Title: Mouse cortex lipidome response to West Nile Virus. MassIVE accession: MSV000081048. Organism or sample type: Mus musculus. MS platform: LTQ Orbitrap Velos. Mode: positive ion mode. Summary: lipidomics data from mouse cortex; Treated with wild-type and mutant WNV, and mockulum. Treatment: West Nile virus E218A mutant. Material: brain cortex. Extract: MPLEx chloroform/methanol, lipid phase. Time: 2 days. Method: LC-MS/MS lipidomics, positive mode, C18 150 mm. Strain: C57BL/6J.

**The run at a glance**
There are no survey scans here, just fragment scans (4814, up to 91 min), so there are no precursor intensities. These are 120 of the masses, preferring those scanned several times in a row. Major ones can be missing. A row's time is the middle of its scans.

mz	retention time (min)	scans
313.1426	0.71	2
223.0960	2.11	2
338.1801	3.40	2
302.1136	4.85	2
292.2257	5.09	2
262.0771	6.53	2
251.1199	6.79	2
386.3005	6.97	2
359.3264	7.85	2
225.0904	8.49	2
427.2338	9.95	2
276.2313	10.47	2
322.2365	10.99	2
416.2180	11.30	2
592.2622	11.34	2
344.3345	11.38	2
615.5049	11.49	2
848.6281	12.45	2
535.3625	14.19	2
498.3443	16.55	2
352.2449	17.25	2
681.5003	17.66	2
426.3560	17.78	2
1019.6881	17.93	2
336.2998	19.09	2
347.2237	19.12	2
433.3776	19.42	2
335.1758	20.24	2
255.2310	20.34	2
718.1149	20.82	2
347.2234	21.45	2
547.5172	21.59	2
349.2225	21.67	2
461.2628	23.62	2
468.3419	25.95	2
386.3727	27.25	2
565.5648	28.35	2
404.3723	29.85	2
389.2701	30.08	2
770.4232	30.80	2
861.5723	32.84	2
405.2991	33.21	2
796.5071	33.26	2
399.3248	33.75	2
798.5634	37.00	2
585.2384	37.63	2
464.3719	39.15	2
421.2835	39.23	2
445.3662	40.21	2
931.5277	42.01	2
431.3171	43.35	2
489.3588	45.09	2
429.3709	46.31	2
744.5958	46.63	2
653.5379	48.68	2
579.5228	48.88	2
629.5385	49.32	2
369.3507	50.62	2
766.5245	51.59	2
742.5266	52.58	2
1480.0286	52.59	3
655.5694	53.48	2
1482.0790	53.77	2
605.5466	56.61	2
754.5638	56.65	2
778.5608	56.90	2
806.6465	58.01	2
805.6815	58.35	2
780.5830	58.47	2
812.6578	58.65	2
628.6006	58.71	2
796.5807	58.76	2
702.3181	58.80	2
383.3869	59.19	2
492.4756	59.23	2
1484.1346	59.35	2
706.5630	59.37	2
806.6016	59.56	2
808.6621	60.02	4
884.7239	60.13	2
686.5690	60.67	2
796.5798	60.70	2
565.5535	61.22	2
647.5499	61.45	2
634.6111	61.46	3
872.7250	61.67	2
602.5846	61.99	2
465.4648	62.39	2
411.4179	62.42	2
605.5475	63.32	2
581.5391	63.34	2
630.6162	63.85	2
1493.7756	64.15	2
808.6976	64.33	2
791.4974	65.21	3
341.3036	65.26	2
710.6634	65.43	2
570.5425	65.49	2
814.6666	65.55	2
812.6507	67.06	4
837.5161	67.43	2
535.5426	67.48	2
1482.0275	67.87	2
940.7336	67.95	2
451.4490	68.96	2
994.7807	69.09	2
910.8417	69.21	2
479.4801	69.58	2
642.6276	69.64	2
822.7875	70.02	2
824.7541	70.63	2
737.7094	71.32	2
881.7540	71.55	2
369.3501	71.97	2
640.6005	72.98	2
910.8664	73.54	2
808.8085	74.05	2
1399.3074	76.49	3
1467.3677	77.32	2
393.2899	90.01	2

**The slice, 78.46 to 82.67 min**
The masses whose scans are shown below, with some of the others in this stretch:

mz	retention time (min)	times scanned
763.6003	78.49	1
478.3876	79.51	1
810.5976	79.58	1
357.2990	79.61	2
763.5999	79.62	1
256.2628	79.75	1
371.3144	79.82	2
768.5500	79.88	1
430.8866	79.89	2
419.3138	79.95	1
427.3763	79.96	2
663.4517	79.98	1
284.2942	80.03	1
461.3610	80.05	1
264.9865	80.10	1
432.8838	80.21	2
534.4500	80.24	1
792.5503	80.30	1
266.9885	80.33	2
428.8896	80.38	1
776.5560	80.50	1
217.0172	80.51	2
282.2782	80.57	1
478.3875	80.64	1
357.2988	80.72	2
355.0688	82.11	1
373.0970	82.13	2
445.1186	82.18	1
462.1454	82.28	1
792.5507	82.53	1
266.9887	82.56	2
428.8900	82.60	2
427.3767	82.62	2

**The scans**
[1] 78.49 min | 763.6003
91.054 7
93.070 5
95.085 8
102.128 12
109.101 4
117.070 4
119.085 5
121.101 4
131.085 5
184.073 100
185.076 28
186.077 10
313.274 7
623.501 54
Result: By mass alone: 131.085 C10H11+, 119.085 C9H11+, 102.128 C6H16N+, 95.085 C7H11+, 91.054 C7H7+.

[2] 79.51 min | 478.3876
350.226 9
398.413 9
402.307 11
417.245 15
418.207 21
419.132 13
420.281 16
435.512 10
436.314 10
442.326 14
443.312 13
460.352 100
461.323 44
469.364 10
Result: Best ion formula, uncertain: C29H52NO4+. This scan alone may not settle the call.

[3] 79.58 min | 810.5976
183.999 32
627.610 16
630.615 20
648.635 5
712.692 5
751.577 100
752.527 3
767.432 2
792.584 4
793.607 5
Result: Ion formula C46H85NO8P+; adduct and structure open. This scan alone may not settle the call. Much of the strong signal is not assigned to this ion.

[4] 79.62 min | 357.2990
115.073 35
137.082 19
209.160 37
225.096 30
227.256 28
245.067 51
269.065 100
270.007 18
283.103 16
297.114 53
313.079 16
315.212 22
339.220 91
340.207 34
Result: Best ion formula, uncertain: C21H41O4+. This scan alone may not settle the call. Much of the strong signal is not assigned to this ion.

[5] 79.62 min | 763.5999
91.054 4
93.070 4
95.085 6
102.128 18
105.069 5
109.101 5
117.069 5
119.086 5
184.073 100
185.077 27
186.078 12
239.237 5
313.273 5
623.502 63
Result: By mass alone: 119.086 C9H11+, 102.128 C6H16N+, 95.085 C7H11+.

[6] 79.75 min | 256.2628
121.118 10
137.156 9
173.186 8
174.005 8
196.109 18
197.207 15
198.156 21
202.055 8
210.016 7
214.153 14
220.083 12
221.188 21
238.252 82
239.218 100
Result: Best ion formula, uncertain: C16H34NO+. Much of the strong signal is not assigned to this ion.

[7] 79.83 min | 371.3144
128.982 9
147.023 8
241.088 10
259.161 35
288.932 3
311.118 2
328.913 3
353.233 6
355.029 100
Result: Ion formula C22H43O4+; adduct and structure open. This scan alone may not settle the call. Much of the strong signal is not assigned to this ion.

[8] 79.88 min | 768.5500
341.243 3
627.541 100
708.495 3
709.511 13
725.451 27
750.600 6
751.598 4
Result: Best ion formula, uncertain: C43H79NO8P+.

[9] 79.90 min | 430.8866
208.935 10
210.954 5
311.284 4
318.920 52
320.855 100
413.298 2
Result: Likely inorganic or metal-containing ion. Estimated probability 0.65.

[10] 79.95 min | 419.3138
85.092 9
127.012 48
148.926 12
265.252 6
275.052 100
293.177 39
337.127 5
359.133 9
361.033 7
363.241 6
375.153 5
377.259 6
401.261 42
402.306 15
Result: Ion formula C26H43O4+; adduct and structure open. This scan alone may not settle the call. Much of the strong signal is not assigned to this ion.

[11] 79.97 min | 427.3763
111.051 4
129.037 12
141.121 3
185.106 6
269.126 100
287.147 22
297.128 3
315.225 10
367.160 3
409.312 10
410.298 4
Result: Ion formula C26H51O4+; adduct and structure open. This scan alone may not settle the call. Much of the strong signal is not assigned to this ion.

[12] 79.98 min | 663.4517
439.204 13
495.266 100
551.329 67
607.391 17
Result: Likely Tris(2,4-di-tert-butylphenyl)phosphate, CC(C)(C)c1ccc(OP(=O)(Oc2ccc(C(C)(C)C)cc2C(C)(C)C)Oc2ccc(C(C)(C)C)cc2C(C)(C)C)c(C(C)(C)C)c1 (C42H63O4P, [M+H]+). Estimated probability 0.80. Likely class: Organic phosphoric acids and derivatives.
Peaks: 607.391: C38H56O4P+; 551.329: C34H48O4P+; 495.266: C30H40O4P+; 439.204: C26H32O4P+
Structure candidates for C42H63O4P [M+H]+, most likely first: Tris(2,4-di-tert-butylphenyl)phosphate, CC(C)(C)c1ccc(OP(=O)(Oc2ccc(C(C)(C)C)cc2C(C)(C)C)Oc2ccc(C(C)(C)C)cc2C(C)(C)C)c(C(C)(C)C)c1 0.80; tris(3,5-ditert-butylphenyl) phosphate, CC(C)(C)c1cc(OP(=O)(Oc2cc(C(C)(C)C)cc(C(C)(C)C)c2)Oc2cc(C(C)(C)C)cc(C(C)(C)C)c2)cc(C(C)(C)C)c1 0.04; other 0.16

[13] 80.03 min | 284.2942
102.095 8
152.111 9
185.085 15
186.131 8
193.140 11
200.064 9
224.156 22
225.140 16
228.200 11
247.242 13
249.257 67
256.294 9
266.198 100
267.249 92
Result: Best ion formula, uncertain: C18H38NO+.

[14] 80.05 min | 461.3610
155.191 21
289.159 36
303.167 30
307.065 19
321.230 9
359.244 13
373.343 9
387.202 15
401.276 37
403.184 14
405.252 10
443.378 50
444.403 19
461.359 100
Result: Best ion formula, uncertain: C29H49O4+. This scan alone may not settle the call. Much of the strong signal is not assigned to this ion.

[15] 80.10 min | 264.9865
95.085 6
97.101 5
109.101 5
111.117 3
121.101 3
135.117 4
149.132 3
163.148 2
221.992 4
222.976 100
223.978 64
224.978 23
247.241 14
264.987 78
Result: Neutral losses: C2H2O to 222.976.

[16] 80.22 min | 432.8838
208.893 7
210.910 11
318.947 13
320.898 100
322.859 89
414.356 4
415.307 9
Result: Likely inorganic or metal-containing ion. This scan alone may not settle the call. Estimated probability 0.78.

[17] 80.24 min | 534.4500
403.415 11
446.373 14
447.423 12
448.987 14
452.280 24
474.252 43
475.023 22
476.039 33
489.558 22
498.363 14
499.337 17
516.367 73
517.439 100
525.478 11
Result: Best ion formula, uncertain: C33H60NO4+. Much of the strong signal is not assigned to this ion.

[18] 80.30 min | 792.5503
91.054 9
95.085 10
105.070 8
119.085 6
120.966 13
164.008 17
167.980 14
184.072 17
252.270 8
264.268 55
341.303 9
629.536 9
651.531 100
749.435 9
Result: Ion formula C45H79NO8P+; adduct and structure open.

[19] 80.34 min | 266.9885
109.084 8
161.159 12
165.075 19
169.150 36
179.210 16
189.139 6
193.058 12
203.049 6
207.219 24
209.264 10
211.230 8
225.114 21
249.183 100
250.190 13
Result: Likely inorganic or metal-containing ion. This scan alone may not settle the call. Estimated probability 0.78.

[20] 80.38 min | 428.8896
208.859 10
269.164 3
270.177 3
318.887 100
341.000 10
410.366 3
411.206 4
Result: Ion formula C9H16Cl6O4P+; adduct and structure open. This scan alone may not settle the call.

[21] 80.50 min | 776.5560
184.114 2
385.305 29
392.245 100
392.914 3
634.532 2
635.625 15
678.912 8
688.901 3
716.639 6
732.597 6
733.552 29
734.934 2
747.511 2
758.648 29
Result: A weak lead: PE 40:5, C45H80NO8P, [M+H-H2O]+. Estimated probability 0.64.
Peaks: 733.552: C44H78O6P+; 392.245: C23H37O3P+•

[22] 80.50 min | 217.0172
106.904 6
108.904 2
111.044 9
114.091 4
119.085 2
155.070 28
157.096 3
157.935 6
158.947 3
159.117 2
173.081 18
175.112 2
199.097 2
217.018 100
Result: Unknown.

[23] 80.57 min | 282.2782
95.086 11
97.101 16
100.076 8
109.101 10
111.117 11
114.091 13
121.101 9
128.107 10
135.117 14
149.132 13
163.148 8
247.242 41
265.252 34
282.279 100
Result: A weak lead: FA 18:1 amide, C18H35NO, [M+H]+. Estimated probability 0.53.
Peaks: 282.279: precursor; 265.252: C18H33O+; 247.242: C18H31+; 149.132: C11H17+; 135.117: C10H15+; 128.107: C7H14NO+; 121.101: C9H13+; 114.091: C6H12NO+; 111.117: C8H15+; 109.101: C8H13+; 100.076: C5H10NO+; 97.101: C7H13+; 95.086: C7H11+

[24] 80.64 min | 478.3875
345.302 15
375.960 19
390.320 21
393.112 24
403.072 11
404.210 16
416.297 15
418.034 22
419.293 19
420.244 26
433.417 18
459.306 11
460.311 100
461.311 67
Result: Best ion formula, uncertain: C29H52NO4+. This scan alone may not settle the call. Much of the strong signal is not assigned to this ion.

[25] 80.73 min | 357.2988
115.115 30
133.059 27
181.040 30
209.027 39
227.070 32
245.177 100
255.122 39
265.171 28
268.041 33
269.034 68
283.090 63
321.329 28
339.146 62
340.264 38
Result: Best ion formula, uncertain: C21H41O4+. This scan alone may not settle the call. Much of the strong signal is not assigned to this ion.

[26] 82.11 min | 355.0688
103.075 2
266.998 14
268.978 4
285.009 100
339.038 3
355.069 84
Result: Likely siloxane background ion. Estimated probability 0.95.

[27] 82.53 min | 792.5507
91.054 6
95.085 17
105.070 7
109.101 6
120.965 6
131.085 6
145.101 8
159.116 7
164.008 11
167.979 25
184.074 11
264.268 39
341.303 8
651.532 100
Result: Ion formula C45H79NO8P+; adduct and structure open.

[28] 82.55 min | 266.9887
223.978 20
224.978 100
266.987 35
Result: Likely inorganic or metal-containing ion. Estimated probability 0.80.

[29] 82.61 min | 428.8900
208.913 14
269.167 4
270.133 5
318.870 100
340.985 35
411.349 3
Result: Likely inorganic or metal-containing ion. This scan alone may not settle the call. Estimated probability 0.78.

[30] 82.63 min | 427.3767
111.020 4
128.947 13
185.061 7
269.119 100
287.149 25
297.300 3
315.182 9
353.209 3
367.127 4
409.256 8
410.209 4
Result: Ion formula C26H51O4+; adduct and structure open. This scan alone may not settle the call. Much of the strong signal is not assigned to this ion.

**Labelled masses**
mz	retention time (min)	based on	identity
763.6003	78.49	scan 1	unlabelled
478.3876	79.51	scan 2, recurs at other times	tentatively C29H52NO4+ (perhaps background, or a peak's tail)
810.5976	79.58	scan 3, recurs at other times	probably C46H85NO8P+ (the spectrum may be mixed) (perhaps background, or a peak's tail)
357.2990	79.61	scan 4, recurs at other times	tentatively C21H41O4+ (the spectrum may be mixed) (perhaps background, or a peak's tail)
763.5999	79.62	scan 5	unlabelled
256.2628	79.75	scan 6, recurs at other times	tentatively C16H34NO+ (the spectrum may be mixed) (perhaps background, or a peak's tail)
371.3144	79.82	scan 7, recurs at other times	probably C22H43O4+ (the spectrum may be mixed) (perhaps background, or a peak's tail)
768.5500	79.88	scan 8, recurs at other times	tentatively C43H79NO8P+ (perhaps background, or a peak's tail)
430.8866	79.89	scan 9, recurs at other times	probably an inorganic or metal-containing ion (perhaps background, or a peak's tail)
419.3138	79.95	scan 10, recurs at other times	probably C26H43O4+ (the spectrum may be mixed) (perhaps background, or a peak's tail)
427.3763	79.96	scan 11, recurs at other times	probably C26H51O4+ (the spectrum may be mixed) (perhaps background, or a peak's tail)
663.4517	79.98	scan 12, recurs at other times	likely Tris(2,4-di-tert-butylphenyl)phosphate, C42H63O4P [M+H]+, usually a lab contaminant (perhaps background, or a peak's tail)
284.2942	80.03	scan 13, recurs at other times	tentatively C18H38NO+ (perhaps background, or a peak's tail)
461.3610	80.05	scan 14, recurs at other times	tentatively C29H49O4+ (the spectrum may be mixed) (perhaps background, or a peak's tail)
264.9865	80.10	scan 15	unlabelled
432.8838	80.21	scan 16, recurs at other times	probably an inorganic or metal-containing ion (perhaps background, or a peak's tail)
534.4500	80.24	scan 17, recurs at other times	tentatively C33H60NO4+ (the spectrum may be mixed) (perhaps background, or a peak's tail)
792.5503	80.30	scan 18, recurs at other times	probably C45H79NO8P+ (perhaps background, or a peak's tail)
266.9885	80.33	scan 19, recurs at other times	probably an inorganic or metal-containing ion (perhaps background, or a peak's tail)
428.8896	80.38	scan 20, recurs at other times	probably C9H16Cl6O4P+ (perhaps background, or a peak's tail)
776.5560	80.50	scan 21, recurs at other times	tentatively PE 40:5, C45H80NO8P [M+H-H2O]+ (perhaps background, or a peak's tail)
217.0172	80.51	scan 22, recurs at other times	unlabelled (perhaps background, or a peak's tail)
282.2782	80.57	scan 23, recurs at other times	tentatively FA 18:1 amide, C18H35NO [M+H]+, usually a lab contaminant (perhaps background, or a peak's tail)
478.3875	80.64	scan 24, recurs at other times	tentatively C29H52NO4+ (the spectrum may be mixed) (perhaps background, or a peak's tail)
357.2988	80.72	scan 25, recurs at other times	tentatively C21H41O4+ (the spectrum may be mixed) (perhaps background, or a peak's tail)
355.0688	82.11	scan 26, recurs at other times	probably a siloxane background ion (perhaps background, or a peak's tail)
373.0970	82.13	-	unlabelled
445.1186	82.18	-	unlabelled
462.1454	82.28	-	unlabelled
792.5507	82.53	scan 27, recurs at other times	probably C45H79NO8P+ (perhaps background, or a peak's tail)
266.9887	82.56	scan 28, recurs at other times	probably an inorganic or metal-containing ion (perhaps background, or a peak's tail)
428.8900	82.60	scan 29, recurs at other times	probably an inorganic or metal-containing ion (perhaps background, or a peak's tail)
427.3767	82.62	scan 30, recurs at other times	probably C26H51O4+ (the spectrum may be mixed) (perhaps background, or a peak's tail)